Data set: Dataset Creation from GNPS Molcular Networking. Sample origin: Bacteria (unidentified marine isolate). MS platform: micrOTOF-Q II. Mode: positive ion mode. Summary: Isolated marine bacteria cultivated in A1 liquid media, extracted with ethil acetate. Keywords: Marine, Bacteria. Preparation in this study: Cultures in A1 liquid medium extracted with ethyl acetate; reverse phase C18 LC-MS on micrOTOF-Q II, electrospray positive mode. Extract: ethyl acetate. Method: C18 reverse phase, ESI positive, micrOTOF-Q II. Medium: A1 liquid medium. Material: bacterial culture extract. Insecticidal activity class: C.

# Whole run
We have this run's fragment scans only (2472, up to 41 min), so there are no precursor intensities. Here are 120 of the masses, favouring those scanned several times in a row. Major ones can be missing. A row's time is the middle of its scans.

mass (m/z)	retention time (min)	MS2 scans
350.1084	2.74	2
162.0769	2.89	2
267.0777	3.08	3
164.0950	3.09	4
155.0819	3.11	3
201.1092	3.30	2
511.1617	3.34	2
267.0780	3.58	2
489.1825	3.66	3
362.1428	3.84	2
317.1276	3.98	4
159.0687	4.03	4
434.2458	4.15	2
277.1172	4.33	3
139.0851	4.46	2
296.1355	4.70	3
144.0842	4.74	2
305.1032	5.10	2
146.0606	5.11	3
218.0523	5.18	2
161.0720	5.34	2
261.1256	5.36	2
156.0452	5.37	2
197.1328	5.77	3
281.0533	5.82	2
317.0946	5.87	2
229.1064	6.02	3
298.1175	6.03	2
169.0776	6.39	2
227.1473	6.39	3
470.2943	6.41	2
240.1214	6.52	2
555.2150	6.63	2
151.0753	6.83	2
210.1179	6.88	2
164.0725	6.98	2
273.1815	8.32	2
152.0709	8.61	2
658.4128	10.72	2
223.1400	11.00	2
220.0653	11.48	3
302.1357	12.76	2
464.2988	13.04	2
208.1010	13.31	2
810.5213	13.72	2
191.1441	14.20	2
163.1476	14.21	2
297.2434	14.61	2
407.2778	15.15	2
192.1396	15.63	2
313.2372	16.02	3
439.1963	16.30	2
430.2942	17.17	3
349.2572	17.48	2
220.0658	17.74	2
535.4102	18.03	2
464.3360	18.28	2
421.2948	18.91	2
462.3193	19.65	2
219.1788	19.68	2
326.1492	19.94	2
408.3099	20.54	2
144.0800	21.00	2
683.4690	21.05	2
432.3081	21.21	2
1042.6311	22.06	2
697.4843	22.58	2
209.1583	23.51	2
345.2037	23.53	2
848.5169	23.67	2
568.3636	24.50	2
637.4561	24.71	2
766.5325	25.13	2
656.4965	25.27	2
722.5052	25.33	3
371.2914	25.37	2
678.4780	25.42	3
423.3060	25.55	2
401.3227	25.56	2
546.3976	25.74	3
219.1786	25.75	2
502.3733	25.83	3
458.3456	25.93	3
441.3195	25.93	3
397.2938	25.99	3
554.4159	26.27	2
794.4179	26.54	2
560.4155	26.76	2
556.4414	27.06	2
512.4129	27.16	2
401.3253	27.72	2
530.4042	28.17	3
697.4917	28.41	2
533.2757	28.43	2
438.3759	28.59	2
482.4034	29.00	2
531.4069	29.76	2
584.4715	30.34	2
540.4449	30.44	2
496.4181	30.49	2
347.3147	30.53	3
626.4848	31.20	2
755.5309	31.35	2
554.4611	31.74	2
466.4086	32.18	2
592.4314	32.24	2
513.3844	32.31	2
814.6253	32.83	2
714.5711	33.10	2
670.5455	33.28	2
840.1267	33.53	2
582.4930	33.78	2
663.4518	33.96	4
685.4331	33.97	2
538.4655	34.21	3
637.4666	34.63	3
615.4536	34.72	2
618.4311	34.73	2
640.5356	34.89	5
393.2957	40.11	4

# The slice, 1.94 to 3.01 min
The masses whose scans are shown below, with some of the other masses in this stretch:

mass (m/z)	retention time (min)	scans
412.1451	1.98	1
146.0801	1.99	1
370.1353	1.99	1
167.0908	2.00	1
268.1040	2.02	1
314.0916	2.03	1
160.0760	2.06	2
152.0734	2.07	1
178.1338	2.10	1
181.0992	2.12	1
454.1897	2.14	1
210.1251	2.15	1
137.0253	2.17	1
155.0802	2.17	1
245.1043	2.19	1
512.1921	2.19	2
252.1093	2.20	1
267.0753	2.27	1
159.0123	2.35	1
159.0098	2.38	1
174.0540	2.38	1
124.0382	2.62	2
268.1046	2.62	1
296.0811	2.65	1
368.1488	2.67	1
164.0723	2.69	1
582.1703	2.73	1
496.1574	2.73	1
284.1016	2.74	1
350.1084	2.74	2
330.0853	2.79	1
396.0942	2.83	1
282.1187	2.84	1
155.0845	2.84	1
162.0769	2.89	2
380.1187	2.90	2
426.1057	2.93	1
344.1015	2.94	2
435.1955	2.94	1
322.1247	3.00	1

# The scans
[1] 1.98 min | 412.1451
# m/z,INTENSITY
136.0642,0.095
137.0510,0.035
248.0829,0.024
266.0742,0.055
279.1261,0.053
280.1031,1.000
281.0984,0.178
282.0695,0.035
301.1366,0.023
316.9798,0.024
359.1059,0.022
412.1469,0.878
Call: Likely formula C16H21N5O8 ([M+H]+, ion C16H22N5O8+). A better scan would help confirm this. (p = 0.85).
Chance of each structure for C16H21N5O8 [M+H]+:
  O=C(O)CCCC(Nc1ncnc2c1ncn2C1OC(CO)C(O)C1O)C(=O)O (in silico), p=13%
  CC1(C(=O)[O-])Nc2c3ncn(C4OC(CO)C(O)C4O)c3nc[n+]2C(C)(O)C1O, p=6%
  none of these, p=81%
Peak formulas, by exact mass:
  280.1031 = C11H14N5O4+
  412.1469 = C16H22N5O8+ precursor

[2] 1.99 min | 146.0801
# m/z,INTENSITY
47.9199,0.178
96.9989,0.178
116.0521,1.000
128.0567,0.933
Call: Ion formula probably C6H12NO3+. Much of the strong signal is not assigned to this ion.

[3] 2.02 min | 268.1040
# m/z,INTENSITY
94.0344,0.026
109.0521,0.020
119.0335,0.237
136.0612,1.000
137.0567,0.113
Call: Likely Adenosine, Nc1ncnc2c1ncn2C1OC(CO)C(O)C1O (C10H13N5O4, [M+H]+). (p = 0.78).
Chance of each structure for C10H13N5O4 [M+H]+:
  Adenosine, Nc1ncnc2c1ncn2C1OC(CO)C(O)C1O, p=78%
  none of these, p=22%
Peak formulas, by exact mass:
  136.0612 = C5H6N5+ protonated adenine
  137.0567 = C3H9N2O4+

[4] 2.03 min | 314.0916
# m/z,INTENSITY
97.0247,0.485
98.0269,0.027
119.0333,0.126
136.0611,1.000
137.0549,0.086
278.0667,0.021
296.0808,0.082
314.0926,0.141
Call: Likely 5'-Deoxy-5'-(methylsulfinyl)adenosine, C[S+]([O-])CC1OC(n2cnc3c(N)ncnc32)C(O)C1O (C11H15N5O4S, [M+H]+). (p = 0.71). Class: 5'-deoxyribonucleosides.
Chance of each structure for C11H15N5O4S [M+H]+:
  5'-Deoxy-5'-(methylsulfinyl)adenosine, C[S+]([O-])CC1OC(n2cnc3c(N)ncnc32)C(O)C1O, p=71%
  none of these, p=29%
Peak formulas, by exact mass:
  137.0549 = C3H9N2O4+
  296.0808 = C11H14N5O3S+ (H2O lost)
  314.0926 = C11H16N5O4S+ precursor

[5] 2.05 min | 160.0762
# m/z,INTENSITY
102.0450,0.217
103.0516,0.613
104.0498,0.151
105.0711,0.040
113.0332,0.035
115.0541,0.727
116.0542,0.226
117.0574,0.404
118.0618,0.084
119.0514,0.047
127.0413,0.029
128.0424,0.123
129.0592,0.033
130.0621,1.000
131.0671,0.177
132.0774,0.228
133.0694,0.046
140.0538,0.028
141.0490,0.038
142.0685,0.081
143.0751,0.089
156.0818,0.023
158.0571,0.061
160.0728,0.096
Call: Likely formula C10H9NO ([M+H]+, ion C10H10NO+).

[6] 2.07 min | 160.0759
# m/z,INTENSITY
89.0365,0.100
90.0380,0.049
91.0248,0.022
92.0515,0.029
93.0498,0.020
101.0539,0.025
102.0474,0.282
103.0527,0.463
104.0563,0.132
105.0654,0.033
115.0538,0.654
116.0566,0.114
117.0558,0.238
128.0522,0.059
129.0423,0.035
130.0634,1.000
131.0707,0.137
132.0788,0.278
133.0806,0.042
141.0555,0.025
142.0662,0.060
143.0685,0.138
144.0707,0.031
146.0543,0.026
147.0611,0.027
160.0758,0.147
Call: Likely formula C10H9NO ([M+H]+, ion C10H10NO+). (p = 0.76).
Peak formulas, by exact mass:
  89.0365 = C7H5+ (C3H5NO lost)
  103.0527 = C8H7+ (C2H3NO lost)
  115.0538 = C9H7+ (CH3NO lost)
  130.0634 = C9H8N+ (CH2O lost)
  132.0788 = C9H10N+ (CO lost)
  142.0662 = C10H8N+ (H2O lost)
  160.0758 = C10H10NO+ precursor

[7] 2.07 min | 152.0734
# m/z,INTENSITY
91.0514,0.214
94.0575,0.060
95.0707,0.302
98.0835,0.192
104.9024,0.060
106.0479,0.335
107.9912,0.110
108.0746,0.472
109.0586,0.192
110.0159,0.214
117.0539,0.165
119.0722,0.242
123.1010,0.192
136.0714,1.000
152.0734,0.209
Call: Formula: undetermined. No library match.

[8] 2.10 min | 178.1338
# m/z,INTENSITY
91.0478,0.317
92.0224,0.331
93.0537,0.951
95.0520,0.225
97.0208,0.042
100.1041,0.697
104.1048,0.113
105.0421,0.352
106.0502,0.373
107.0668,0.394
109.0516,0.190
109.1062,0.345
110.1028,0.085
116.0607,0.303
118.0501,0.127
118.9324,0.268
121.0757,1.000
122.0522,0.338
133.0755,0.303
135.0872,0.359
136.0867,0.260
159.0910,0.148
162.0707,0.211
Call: Precursor loses C3H6 to 136.0867, C2H7N to 133.0755. Formula: undetermined. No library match.

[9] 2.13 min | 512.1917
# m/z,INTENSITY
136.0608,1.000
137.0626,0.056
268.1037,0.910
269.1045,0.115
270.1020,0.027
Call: Candidate ion formulas, none certain: C27H30NO9+ 0.44. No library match.

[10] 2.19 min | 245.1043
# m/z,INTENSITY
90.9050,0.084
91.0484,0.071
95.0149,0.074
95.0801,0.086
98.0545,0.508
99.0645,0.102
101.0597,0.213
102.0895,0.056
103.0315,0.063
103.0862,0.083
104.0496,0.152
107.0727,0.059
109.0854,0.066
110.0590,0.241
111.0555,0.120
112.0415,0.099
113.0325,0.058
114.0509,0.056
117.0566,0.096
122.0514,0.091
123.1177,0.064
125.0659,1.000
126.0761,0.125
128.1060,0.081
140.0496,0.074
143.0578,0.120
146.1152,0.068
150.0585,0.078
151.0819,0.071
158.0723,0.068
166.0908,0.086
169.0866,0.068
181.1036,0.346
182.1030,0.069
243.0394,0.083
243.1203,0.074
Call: Small ions: 123.1177 C9H15+, 113.0325 C4H5N2O2+, 111.0555 C5H7N2O+, 104.0496 C7H6N+, 103.0862 C4H11N2O+, 99.0645 C3H7N4+. Formula: undetermined. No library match.

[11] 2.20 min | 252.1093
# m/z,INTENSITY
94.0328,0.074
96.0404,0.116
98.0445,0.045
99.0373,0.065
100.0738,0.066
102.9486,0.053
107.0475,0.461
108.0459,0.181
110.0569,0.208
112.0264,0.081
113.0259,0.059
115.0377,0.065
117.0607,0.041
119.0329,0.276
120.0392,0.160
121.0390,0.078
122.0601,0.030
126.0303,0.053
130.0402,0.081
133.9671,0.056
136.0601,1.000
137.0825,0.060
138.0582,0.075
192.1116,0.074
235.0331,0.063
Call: Formula: undetermined. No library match.

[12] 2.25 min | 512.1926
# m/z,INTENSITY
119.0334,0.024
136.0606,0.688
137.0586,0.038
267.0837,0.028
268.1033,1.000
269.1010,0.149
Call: Candidate ion formulas, none certain: C27H30NO9+ 0.20. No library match.

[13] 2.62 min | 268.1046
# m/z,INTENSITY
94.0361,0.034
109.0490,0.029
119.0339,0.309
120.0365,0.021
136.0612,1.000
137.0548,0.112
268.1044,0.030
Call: Likely formula C10H13N5O4 ([M+H]+, ion C10H14N5O4+). (p = 1.00). Class: Purine nucleosides.
Peak formulas, by exact mass:
  136.0612 = C5H6N5+
  137.0548 = C3H9N2O4+
  268.1044 = C10H14N5O4+ precursor

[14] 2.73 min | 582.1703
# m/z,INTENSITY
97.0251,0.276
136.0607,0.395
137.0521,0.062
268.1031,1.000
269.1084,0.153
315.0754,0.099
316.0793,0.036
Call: Formula: undetermined. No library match.

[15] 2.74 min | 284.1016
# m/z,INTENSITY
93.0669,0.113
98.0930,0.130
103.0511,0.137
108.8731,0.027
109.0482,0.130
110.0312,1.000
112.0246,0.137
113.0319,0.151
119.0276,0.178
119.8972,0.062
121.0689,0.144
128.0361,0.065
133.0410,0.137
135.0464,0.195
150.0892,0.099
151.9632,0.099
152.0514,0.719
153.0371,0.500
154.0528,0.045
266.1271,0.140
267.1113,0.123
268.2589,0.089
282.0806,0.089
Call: [M+H]+ of C10H13N5O5; a weak lead is Guanosine, Nc1nc2c(ncn2C2OC(CO)C(O)C2O)c(=O)[nH]1 or something close to it. (p = 0.60).
Chance of each structure for C10H13N5O5 [M+H]+:
  Guanosine, Nc1nc2c(ncn2C2OC(CO)C(O)C2O)c(=O)[nH]1, p=39%
  none of these, p=61%
Peak formulas, by exact mass:
  93.0669 = C2H9N2O2+
  103.0511 = C3H7N2O2+
  109.0482 = C3H9O4+

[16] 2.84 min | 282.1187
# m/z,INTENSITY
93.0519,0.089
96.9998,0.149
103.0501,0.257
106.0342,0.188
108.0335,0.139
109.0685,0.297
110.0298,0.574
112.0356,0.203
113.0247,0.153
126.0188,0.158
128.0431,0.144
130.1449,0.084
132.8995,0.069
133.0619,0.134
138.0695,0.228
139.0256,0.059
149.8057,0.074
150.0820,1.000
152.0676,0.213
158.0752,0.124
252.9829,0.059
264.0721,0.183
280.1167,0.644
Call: Ion formula probably C11H16N5O4+. A better scan would help confirm this. Much of the strong signal is not assigned to this ion.

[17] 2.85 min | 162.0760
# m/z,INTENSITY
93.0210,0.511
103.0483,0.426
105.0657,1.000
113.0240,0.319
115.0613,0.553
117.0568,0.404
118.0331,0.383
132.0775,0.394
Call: Ion formula probably C6H12NO4+.

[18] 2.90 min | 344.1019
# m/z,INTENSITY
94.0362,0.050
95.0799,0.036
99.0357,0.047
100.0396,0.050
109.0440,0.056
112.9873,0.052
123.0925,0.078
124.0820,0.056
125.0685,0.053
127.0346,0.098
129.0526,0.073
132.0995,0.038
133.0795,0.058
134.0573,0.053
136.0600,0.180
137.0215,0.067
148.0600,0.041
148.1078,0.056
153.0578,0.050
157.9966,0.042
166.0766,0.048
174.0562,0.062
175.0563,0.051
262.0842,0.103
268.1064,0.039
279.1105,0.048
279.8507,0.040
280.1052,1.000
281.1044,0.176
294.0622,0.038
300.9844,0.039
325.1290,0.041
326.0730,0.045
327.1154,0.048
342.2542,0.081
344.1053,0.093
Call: Small ions: 123.0925 C7H11N2+. Candidate ion formulas, none certain: C12H18N5O5S+ 0.20. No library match.

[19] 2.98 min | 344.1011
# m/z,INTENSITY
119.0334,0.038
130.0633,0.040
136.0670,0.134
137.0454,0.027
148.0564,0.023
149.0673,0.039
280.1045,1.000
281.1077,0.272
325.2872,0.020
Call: Formula: undetermined. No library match.

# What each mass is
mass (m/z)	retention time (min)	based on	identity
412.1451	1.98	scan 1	probably C16H21N5O8 [M+H]+
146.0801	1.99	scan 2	tentatively C6H12NO3+ (the spectrum may be mixed)
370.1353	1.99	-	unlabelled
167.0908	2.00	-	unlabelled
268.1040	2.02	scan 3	likely Adenosine, C10H13N5O4 [M+H]+
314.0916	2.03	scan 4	likely 5'-Deoxy-5'-(methylsulfinyl)adenosine, C11H15N5O4S [M+H]+
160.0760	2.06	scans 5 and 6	probably C10H9NO [M+H]+
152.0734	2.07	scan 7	unlabelled
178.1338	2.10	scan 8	unlabelled
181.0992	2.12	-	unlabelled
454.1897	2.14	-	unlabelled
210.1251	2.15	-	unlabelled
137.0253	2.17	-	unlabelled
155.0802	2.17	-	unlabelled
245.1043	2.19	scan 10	unlabelled
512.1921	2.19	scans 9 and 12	unlabelled
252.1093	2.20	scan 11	unlabelled
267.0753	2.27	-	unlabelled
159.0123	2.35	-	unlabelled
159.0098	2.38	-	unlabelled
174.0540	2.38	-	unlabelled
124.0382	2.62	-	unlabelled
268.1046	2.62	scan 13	probably C10H13N5O4 [M+H]+
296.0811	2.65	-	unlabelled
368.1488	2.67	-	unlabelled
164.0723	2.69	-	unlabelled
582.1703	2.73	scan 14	unlabelled
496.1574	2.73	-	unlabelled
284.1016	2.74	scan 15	tentatively Guanosine or an isomer, C10H13N5O5 [M+H]+
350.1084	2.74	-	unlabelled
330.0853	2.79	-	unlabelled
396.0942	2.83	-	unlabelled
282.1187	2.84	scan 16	tentatively C11H16N5O4+ (the spectrum may be mixed)
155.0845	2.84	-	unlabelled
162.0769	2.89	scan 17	tentatively C6H12NO4+
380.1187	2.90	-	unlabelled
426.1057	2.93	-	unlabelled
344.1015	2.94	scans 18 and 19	unlabelled
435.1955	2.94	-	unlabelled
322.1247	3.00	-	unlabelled